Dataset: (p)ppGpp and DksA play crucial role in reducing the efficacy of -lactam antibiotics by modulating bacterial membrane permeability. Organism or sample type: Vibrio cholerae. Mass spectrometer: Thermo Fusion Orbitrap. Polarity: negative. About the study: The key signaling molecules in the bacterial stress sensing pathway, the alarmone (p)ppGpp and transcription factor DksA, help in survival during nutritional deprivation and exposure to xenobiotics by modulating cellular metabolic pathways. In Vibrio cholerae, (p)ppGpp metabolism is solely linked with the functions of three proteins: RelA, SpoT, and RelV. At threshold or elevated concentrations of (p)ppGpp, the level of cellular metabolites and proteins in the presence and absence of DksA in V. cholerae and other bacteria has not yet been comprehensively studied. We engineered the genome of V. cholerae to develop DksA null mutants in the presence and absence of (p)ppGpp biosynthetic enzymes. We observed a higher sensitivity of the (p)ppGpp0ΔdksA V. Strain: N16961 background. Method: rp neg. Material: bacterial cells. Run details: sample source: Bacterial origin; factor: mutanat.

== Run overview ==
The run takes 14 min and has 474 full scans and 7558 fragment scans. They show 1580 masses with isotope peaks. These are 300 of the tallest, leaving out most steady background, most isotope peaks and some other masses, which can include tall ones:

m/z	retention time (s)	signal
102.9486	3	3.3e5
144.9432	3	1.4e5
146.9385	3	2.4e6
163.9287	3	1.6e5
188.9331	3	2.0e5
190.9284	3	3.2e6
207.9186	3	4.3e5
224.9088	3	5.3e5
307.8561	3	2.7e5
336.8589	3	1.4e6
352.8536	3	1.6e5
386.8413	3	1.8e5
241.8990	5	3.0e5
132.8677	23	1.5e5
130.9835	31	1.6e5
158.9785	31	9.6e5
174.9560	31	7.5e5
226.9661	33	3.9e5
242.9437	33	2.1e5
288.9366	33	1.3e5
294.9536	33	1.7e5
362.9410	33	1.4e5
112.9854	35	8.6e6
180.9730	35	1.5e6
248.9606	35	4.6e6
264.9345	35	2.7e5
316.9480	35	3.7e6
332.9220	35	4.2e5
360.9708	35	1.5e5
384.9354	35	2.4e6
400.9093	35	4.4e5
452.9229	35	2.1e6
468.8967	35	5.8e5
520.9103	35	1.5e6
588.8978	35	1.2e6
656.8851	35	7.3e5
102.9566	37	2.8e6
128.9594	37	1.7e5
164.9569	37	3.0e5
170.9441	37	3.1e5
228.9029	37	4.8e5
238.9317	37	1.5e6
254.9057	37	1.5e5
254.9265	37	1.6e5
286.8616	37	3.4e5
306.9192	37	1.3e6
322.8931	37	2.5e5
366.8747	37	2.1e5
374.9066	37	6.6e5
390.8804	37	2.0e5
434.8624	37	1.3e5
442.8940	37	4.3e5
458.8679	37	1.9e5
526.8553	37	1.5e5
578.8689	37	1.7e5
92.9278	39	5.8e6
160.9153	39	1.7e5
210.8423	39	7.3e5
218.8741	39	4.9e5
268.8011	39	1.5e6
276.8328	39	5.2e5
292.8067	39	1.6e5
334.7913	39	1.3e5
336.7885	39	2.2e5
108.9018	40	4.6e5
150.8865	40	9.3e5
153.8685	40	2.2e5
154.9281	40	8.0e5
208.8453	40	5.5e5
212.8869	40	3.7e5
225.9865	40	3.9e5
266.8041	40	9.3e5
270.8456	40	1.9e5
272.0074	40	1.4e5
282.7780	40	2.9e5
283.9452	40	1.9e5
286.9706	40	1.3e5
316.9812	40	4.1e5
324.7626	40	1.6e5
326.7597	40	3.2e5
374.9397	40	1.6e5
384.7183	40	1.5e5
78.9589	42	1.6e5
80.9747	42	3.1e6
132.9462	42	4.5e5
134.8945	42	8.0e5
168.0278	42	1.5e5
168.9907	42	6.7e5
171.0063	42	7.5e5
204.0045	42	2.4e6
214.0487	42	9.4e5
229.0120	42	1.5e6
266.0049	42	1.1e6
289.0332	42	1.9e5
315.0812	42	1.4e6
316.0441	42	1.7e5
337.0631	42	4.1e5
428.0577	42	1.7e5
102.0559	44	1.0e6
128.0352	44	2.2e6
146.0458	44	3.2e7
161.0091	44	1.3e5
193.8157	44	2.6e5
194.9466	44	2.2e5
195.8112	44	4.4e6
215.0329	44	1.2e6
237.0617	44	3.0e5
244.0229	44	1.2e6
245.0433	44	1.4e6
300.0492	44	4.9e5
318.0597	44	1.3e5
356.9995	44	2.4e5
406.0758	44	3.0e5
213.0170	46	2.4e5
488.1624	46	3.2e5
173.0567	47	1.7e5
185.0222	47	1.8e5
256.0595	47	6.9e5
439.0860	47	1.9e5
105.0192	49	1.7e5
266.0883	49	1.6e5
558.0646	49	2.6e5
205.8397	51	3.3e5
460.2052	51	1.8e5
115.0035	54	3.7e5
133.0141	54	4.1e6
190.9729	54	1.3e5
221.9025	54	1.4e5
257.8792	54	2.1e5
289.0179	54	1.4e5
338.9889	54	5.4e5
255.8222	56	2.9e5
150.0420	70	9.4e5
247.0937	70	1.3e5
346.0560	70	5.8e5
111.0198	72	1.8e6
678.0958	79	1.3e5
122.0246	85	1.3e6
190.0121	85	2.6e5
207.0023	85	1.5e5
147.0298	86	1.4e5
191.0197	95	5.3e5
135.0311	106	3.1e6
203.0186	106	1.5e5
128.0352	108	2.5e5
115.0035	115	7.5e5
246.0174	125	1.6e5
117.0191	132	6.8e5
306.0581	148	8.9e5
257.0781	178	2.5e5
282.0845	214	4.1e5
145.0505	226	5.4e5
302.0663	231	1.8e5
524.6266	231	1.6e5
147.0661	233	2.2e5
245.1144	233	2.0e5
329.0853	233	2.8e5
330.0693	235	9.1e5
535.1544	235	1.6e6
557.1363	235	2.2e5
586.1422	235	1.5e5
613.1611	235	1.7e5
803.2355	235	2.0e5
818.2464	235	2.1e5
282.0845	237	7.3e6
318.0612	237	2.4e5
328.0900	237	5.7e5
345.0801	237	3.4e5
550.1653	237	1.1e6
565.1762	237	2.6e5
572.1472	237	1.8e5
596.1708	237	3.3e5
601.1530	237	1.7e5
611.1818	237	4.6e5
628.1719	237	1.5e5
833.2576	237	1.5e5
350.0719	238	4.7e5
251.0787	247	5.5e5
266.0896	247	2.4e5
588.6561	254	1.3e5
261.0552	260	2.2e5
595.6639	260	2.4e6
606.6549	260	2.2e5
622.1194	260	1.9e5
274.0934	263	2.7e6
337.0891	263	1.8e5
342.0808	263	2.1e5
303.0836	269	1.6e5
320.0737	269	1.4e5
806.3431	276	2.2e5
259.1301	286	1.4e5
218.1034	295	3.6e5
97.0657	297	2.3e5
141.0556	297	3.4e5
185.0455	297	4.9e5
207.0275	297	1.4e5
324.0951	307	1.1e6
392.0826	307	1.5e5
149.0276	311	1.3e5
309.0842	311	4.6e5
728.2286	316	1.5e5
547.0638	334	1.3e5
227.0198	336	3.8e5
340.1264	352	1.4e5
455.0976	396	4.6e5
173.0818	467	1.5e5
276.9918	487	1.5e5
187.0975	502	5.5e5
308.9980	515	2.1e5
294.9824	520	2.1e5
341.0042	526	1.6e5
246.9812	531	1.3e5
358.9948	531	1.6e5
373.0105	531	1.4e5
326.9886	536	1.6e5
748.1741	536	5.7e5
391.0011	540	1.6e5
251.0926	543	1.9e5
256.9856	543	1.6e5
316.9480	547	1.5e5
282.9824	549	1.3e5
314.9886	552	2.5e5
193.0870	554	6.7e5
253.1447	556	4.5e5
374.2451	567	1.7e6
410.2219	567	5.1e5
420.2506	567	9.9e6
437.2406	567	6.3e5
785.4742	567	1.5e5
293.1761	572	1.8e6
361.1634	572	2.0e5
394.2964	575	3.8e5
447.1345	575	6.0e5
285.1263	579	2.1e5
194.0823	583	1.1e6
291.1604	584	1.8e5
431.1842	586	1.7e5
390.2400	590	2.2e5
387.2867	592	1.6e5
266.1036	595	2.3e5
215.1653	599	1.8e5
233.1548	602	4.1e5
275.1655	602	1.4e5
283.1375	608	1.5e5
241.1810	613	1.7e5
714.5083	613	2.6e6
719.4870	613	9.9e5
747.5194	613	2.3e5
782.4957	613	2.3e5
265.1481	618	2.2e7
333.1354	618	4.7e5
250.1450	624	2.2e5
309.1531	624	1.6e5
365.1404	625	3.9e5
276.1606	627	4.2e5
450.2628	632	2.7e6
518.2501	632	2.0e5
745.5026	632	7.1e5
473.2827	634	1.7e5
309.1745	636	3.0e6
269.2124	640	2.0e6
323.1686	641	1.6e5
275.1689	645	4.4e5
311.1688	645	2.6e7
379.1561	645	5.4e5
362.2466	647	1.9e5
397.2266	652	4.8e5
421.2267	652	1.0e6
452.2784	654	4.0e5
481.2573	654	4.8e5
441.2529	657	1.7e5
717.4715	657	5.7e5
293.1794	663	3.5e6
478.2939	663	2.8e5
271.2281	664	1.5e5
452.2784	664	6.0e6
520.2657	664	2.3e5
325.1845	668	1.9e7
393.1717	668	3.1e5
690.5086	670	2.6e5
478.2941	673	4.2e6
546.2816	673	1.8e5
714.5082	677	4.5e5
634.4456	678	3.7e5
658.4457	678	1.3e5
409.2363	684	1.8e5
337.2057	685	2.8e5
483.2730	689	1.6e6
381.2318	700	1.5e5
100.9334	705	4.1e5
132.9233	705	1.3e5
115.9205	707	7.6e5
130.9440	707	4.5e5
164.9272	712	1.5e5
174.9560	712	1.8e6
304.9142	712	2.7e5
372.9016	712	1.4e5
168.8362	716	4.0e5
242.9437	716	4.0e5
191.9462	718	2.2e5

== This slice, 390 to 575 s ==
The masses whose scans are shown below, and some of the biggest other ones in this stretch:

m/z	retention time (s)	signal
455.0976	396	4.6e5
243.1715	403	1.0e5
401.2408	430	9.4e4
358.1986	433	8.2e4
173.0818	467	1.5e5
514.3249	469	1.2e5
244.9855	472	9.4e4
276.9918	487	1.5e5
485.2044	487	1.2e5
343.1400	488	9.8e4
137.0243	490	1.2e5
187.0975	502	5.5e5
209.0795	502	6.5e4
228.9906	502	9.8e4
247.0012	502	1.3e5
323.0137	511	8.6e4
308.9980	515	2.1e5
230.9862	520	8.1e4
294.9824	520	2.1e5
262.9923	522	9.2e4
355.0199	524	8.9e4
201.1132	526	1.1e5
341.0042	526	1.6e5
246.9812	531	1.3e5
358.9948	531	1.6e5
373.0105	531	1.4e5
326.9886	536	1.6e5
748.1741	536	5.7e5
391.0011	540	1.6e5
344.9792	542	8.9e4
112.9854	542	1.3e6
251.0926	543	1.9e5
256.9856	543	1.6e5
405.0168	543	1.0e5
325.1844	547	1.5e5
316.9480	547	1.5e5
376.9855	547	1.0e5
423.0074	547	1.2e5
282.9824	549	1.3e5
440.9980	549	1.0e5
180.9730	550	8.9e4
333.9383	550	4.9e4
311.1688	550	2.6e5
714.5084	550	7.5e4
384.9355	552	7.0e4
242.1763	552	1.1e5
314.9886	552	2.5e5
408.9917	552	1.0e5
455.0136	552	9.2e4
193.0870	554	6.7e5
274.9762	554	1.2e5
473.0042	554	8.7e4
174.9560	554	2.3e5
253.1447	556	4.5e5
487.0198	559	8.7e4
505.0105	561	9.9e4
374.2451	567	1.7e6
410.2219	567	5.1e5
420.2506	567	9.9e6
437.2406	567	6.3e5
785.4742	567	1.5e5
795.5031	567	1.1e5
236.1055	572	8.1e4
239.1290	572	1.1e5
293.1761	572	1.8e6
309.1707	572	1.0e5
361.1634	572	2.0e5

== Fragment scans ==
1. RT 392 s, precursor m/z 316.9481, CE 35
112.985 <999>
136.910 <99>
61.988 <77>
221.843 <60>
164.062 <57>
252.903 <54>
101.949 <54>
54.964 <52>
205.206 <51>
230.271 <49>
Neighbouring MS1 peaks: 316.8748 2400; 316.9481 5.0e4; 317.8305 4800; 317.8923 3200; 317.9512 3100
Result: Likely inorganic or metal-containing ion. Estimated probability 0.80.

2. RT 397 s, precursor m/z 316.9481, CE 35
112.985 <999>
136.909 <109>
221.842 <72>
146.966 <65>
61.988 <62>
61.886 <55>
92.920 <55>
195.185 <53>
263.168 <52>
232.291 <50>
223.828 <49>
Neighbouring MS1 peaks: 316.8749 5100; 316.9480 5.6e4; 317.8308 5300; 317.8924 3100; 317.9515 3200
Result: Likely inorganic or metal-containing ion. Estimated probability 0.80.

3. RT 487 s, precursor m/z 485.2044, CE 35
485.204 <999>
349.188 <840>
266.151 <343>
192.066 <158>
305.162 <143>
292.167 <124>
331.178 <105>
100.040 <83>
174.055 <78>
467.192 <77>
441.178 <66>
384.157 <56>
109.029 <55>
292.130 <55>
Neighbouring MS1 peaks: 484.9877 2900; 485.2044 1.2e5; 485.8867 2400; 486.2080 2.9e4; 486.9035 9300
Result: Ion C24H29N4O7-, likely [M-H]- of C24H30N4O7; structure open. Estimated probability 0.98.
Possible structures for C24H30N4O7 [M-H]- (probability):
CC1OC(c2cccc(O)c2O)=NC1C(=O)NCCCNCCCNC(=O)c1cccc(O)c1O (in silico) (22%)
CC1OC(c2ccc(O)c(O)c2)=NC1C(=O)NCCCNCCCNC(=O)c1cccc(O)c1O (5%)
other (73%)
Peaks:
100.040 = C4H6NO2-
109.029 = C6H5O2-
174.055 = C10H8NO2-
192.066 = C10H10NO3-
266.151 = C13H20N3O3-
292.130 = C14H18N3O4-
292.167 = C15H22N3O3-
305.162 = C15H21N4O3-
331.178 = C17H23N4O3-
349.188 = C17H25N4O4-
384.157 = C20H22N3O5-
441.178 = C22H25N4O6-
467.192 = C24H27N4O6-
485.204 = precursor

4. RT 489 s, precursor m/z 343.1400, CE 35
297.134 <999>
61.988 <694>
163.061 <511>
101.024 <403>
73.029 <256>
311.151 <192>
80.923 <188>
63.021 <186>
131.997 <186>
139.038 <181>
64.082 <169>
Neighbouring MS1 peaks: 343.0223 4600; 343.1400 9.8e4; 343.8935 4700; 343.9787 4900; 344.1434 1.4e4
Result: Composition C16H23O8-; not identified further. Estimated probability 0.95.
Peaks:
73.029 = C3H5O2-
101.024 = C4H5O3-
163.061 = C6H11O5-
297.134 = C15H21O6-

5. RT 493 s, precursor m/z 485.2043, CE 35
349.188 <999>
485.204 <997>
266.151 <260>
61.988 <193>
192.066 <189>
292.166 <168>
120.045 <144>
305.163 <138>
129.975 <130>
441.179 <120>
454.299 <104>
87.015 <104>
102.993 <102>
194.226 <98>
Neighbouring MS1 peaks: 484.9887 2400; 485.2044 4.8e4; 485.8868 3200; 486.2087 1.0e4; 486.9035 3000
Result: Composition C24H29N4O7-; not identified further. Estimated probability 0.98.
Peaks:
120.045 = C7H6NO-
192.066 = C10H10NO3-
266.151 = C13H20N3O3-
292.166 = C15H22N3O3-
305.163 = C17H23NO4-•
349.188 = C17H25N4O4-
485.204 = precursor

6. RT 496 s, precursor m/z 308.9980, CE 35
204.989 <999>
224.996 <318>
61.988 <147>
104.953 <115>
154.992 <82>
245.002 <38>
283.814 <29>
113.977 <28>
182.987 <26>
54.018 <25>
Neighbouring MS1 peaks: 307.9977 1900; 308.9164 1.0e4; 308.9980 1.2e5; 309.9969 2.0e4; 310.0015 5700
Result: Composition C7H5F7NaO4-; not identified further. This ion alone may not settle the call. Estimated probability 0.97.
Peaks:
224.996 = C6H3F5NaO2-

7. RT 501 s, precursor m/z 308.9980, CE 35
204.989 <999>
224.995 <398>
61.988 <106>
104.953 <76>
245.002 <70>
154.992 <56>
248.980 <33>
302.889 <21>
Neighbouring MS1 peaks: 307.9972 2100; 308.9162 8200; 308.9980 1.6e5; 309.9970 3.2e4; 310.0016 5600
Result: Composition C7H5F7NaO4-; not identified further. This ion alone may not settle the call. Estimated probability 0.98.
Peaks:
224.995 = C6H3F5NaO2-
245.002 = C6H4F6NaO2-

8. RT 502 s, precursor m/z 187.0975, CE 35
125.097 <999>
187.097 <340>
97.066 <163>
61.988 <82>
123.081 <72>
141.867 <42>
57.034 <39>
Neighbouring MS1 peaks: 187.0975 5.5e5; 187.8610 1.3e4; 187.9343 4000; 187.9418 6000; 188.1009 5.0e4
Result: Ion C9H15O4-, likely [M-H]- of C9H16O4; structure open. Estimated probability 0.88.
Possible structures for C9H16O4 [M-H]- (probability):
Azelaic acid, O=C(O)CCCCCCCC(=O)O (29%)
other (71%)
Peaks:
97.066 = C6H9O-
123.081 = C8H11O-
125.097 = C8H13O-
187.097 = precursor

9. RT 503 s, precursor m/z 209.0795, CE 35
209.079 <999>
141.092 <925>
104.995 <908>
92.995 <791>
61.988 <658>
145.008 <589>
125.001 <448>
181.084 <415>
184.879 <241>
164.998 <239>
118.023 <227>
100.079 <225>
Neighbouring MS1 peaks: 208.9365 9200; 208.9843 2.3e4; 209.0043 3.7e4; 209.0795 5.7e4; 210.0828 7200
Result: Comes out with scan 8, and the two masses fit one molecule, C9H16O4, as [M-H]- there and [M+Na-2H]- here. So this ion is probably C9H14NaO4-.
Peaks:
92.995 = C3H2NaO2-
104.995 = C4H2NaO2-
141.092 = C8H13O2-
181.084 = C8H14NaO3-
209.079 = precursor

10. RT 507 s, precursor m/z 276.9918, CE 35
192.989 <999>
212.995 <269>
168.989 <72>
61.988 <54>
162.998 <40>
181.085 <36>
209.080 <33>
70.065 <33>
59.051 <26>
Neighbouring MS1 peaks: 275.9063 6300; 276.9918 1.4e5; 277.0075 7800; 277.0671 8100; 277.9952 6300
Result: Composition C6H4F6NaO4-; not identified further. This ion alone may not settle the call. Estimated probability 0.95.
Peaks:
168.989 = C3H2F4NaO2-
192.989 = C5H2F4NaO2-
212.995 = C5H3F5NaO2-

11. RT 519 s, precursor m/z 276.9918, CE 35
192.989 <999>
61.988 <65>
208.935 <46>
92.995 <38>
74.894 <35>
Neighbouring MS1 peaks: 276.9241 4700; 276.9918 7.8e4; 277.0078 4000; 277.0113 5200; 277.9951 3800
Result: Composition C6H4F6NaO4-; not identified further. This ion alone may not settle the call. Estimated probability 0.93.
Peaks:
192.989 = C5H2F4NaO2-

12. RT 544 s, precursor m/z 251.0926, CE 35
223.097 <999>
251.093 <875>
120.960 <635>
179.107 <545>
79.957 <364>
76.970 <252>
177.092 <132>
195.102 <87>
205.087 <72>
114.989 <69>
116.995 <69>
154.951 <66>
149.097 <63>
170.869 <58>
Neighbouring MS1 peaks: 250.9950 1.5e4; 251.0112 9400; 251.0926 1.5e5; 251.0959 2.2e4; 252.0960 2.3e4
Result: Composition C13H15O5-; not identified further. Estimated probability 0.98.
Peaks:
149.097 = C10H13O-
177.092 = C11H13O2-
179.107 = C11H15O2-
195.102 = C11H15O3-
205.087 = C12H13O3-
223.097 = C12H15O4-
251.093 = precursor

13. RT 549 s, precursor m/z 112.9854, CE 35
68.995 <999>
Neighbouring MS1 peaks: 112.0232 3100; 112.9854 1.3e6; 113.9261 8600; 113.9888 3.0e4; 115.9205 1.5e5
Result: [M-H]- of C2HF3O2, probably Trifluoroacetic acid, O=C(O)C(F)(F)F. Estimated probability 0.81.
Possible structures for C2HF3O2 [M-H]- (probability):
Trifluoroacetic acid, O=C(O)C(F)(F)F (81%)
other (19%)
Peaks:
68.995 = CF3-

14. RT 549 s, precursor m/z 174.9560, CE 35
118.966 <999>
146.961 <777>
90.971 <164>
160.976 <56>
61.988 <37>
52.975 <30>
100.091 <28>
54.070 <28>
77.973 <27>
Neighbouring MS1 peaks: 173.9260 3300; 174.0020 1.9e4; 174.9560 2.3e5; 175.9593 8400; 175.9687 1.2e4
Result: Likely calcium adduct ion: CaC3H3O6-. Estimated probability 0.89.

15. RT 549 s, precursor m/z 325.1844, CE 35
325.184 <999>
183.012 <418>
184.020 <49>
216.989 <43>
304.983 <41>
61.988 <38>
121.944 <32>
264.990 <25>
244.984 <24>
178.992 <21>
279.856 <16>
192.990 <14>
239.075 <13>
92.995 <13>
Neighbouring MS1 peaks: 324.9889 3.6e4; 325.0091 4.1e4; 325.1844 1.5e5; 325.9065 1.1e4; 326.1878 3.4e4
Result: Ion C18H29O3S-, likely [M-H]- of C18H30O3S; structure open. A better scan would help confirm this. Estimated probability 0.89.
Possible structures for C18H30O3S [M-H]- (probability):
Dodecylbenzenesulfonic acid, CCCCCCCCCCCCc1ccc(S(=O)(=O)O)cc1 (20%)
4-dodecan-3-ylbenzenesulfonic acid, CCCCCCCCCC(CC)c1ccc(S(=O)(=O)O)cc1 (5%)
other (75%)
Peaks:
183.012 = C8H7O3S-
184.020 = C8H8O3S-•
325.184 = precursor

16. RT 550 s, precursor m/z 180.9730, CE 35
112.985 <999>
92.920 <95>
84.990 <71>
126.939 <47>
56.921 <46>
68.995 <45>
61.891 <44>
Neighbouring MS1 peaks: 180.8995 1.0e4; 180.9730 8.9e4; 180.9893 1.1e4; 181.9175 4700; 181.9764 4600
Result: [M-H+HCOONa]- of C2HF3O2, probably Trifluoroacetic acid, O=C(O)C(F)(F)F. This ion alone may not settle the call. Estimated probability 0.74.
Peaks:
68.995 = CF3-
84.990 = CF3O-
112.985 = C2F3O2-

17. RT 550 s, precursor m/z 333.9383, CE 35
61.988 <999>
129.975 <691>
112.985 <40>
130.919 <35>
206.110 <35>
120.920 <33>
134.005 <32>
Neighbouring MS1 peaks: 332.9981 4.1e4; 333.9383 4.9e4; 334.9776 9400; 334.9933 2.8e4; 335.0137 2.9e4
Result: Likely salt cluster ion: C4H4NO11Na4-. Estimated probability 0.94.

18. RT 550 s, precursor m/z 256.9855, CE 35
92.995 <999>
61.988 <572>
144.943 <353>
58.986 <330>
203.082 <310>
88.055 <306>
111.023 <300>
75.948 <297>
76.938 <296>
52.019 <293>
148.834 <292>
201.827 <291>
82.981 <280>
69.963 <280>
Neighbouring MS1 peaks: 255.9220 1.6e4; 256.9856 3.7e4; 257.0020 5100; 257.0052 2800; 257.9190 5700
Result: Likely inorganic or metal-containing ion. Estimated probability 0.65.

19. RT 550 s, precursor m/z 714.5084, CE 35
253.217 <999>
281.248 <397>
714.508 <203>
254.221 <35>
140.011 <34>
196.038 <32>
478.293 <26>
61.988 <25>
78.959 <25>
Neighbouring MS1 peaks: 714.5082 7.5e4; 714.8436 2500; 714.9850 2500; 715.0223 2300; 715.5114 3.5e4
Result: Fragments are those of a phosphatidylethanolamine. Mass fits PE 16:1_18:1, C39H74NO8P, as [M-H]-. Double-bond positions are not determined.
Peaks:
253.217 = C16H29O2-
281.248 = C18H33O2-
714.508 = precursor

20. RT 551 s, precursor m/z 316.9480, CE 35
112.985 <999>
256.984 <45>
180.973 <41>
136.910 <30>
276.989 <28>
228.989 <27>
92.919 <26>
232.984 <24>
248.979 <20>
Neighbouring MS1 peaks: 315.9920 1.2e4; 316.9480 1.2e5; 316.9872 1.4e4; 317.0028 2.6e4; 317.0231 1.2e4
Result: Likely inorganic or metal-containing ion. Estimated probability 0.80.

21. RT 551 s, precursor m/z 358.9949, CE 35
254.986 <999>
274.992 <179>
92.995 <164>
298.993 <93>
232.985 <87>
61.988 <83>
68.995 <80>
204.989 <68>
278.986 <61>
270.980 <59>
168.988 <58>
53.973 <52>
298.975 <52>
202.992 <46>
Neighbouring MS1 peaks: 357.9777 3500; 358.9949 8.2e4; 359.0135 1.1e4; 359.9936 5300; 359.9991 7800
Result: Formula candidates: C15H7ClF3O5- 0.22.

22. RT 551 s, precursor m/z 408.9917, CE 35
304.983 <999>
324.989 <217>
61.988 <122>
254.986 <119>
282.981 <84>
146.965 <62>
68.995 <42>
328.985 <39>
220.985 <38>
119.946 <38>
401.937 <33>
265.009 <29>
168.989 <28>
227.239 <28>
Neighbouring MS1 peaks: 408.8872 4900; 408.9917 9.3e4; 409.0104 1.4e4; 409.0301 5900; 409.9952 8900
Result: Likely inorganic or metal-containing ion. Estimated probability 0.80.

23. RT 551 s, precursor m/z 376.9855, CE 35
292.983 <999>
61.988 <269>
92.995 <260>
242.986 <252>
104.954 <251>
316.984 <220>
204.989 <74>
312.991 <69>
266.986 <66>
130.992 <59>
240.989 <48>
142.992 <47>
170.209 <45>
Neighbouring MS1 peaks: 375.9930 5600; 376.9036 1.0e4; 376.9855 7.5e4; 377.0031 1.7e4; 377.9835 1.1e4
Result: Likely inorganic or metal-containing ion. Estimated probability 0.80.

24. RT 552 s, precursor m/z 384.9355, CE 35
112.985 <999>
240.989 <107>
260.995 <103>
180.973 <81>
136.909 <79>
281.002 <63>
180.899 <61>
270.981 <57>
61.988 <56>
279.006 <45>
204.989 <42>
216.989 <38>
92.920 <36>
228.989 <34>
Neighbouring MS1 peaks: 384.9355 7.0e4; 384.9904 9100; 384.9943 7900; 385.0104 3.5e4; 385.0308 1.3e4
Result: Likely inorganic or metal-containing ion. A better scan would help confirm this. Estimated probability 0.78. The spectrum may be mixed.

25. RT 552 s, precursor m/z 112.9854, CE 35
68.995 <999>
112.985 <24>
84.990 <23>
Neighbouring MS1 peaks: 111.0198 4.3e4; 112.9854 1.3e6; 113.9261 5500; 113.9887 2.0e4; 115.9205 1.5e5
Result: [M-H]- of C2HF3O2, probably Trifluoroacetic acid, O=C(O)C(F)(F)F. Estimated probability 0.81.
Possible structures for C2HF3O2 [M-H]- (probability):
Trifluoroacetic acid, O=C(O)C(F)(F)F (81%)
other (19%)
Peaks:
68.995 = CF3-
112.985 = precursor

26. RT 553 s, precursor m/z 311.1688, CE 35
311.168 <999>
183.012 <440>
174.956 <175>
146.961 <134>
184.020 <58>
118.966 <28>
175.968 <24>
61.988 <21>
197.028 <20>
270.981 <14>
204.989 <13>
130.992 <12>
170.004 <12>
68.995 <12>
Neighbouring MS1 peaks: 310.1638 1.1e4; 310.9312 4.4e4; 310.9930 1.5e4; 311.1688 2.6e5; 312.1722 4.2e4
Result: Ion C17H27O3S-, likely [M-H]- of C17H28O3S; structure open. Estimated probability 0.99.
Possible structures for C17H28O3S [M-H]- (probability):
4-undecan-3-ylbenzenesulfonic acid, CCCCCCCCC(CC)c1ccc(S(=O)(=O)O)cc1 (12%)
4-undecan-6-ylbenzenesulfonic acid, CCCCCC(CCCCC)c1ccc(S(=O)(=O)O)cc1 (11%)
4-undecan-2-ylbenzenesulfonic acid, CCCCCCCCCC(C)c1ccc(S(=O)(=O)O)cc1 (6%)
C11-LAS, CCCCCCC(CCCC)c1ccc(S(=O)(=O)O)cc1 (5%)
other (66%)
Peaks:
183.012 = C8H7O3S-
184.020 = C8H8O3S-•
197.028 = C9H9O3S-
311.168 = precursor

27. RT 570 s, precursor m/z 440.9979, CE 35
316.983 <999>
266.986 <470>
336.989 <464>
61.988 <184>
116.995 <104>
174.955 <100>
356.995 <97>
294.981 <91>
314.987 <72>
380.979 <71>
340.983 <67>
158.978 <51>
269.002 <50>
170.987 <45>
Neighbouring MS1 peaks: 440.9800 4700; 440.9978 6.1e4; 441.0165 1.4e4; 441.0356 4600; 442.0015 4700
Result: Likely inorganic or metal-containing ion. Estimated probability 0.80.

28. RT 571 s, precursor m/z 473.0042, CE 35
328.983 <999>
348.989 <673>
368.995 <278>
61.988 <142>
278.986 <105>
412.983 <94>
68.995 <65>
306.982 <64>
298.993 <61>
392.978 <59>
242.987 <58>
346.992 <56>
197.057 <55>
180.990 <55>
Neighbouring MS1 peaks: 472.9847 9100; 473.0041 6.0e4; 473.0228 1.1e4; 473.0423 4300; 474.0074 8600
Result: Likely inorganic or metal-containing ion. A better scan would help confirm this. Estimated probability 0.78.

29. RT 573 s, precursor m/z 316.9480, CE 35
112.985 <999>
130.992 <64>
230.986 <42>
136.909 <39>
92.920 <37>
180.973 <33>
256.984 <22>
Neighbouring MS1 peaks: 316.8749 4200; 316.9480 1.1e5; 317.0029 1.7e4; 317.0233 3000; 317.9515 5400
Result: Likely inorganic or metal-containing ion. Estimated probability 0.80.

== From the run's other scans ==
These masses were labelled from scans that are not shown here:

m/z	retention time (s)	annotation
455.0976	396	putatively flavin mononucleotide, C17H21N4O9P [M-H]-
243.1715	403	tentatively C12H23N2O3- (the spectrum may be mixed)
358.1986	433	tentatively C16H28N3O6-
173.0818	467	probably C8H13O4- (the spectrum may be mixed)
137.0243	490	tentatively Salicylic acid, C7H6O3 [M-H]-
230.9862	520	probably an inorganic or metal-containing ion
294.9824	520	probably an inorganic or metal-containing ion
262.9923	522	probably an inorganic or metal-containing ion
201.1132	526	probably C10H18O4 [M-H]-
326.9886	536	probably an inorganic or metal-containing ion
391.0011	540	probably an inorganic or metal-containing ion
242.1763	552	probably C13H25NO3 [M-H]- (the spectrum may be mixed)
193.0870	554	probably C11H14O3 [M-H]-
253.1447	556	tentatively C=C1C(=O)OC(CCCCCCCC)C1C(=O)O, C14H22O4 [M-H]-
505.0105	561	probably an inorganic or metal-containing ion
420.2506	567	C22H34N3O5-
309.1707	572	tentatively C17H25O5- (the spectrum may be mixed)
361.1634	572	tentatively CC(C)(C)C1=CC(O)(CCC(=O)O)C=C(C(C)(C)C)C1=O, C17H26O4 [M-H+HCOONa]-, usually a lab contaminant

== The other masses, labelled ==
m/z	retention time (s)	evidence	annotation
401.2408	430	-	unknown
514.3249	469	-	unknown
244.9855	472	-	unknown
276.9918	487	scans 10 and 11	probably C6H4F6NaO4-
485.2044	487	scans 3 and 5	probably C24H30N4O7 [M-H]-
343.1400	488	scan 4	C16H23O8-
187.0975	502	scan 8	probably C9H16O4 [M-H]-
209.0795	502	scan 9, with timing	probably [M+Na-2H]- of the molecule that gives 187.0975 (C9H16O4)
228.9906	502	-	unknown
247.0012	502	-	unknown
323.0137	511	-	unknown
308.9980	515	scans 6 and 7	probably C7H5F7NaO4-
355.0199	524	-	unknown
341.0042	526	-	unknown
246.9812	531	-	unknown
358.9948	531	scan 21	unknown
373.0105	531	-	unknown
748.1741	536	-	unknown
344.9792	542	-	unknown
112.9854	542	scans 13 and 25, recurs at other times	likely Trifluoroacetic acid, C2HF3O2 [M-H]-, usually a lab contaminant (perhaps background, or a peak's tail)
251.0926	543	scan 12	C13H15O5-
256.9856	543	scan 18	probably an inorganic or metal-containing ion
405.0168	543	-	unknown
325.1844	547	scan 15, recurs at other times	probably C18H30O3S [M-H]- (perhaps background, or a peak's tail)
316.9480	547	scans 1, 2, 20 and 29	probably an inorganic or metal-containing ion
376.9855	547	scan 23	probably an inorganic or metal-containing ion
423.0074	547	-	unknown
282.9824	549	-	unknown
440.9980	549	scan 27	probably an inorganic or metal-containing ion
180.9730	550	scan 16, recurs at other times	likely Trifluoroacetic acid, C2HF3O2 [M-H+HCOONa]-, usually a lab contaminant (perhaps background, or a peak's tail)
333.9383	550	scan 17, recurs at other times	probably a salt cluster ion (perhaps background, or a peak's tail)
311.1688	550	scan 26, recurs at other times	probably C17H28O3S [M-H]- (perhaps background, or a peak's tail)
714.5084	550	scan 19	PE 16:1_18:1, C39H74NO8P [M-H]-
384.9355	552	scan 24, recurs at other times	probably an inorganic or metal-containing ion (perhaps background, or a peak's tail)
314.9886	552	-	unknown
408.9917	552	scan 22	probably an inorganic or metal-containing ion
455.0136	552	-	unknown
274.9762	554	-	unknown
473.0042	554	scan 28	probably an inorganic or metal-containing ion
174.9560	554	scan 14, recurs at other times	probably a calcium adduct ion (perhaps background, or a peak's tail)
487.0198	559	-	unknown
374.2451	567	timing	probably [M-H]- of the molecule that gives 420.2506 (C21H33N3O3)
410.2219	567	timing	probably [M+Cl]- of the molecule that gives 420.2506 (C21H33N3O3)
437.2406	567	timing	probably [M+NO3]- of the molecule that gives 420.2506 (C21H33N3O3)
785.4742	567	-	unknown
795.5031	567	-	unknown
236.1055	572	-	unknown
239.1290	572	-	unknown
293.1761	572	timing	probably [M-H]- of the molecule that gives 361.1634 (tentatively CC(C)(C)C1=CC(O)(CCC(=O)O)C=C(C(C)(C)C)C1=O), usually a lab contaminant

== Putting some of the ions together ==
- At 502 s, 2 masses probably come from one molecule, C9H16O4: 187.0975 [M-H]- and 209.0795 [M+Na-2H]-.
- At 567 s, 4 masses probably come from one molecule, C21H33N3O3: 420.2506 [M+HCOO]-, 374.2451 [M-H]-, 410.2219 [M+Cl]- and 437.2406 [M+NO3]-.
- At 572 s, 2 masses probably come from one molecule, tentatively CC(C)(C)C1=CC(O)(CCC(=O)O)C=C(C(C)(C)C)C1=O (C17H26O4), usually a lab contaminant: 361.1634 [M-H+HCOONa]- and 293.1761 [M-H]-.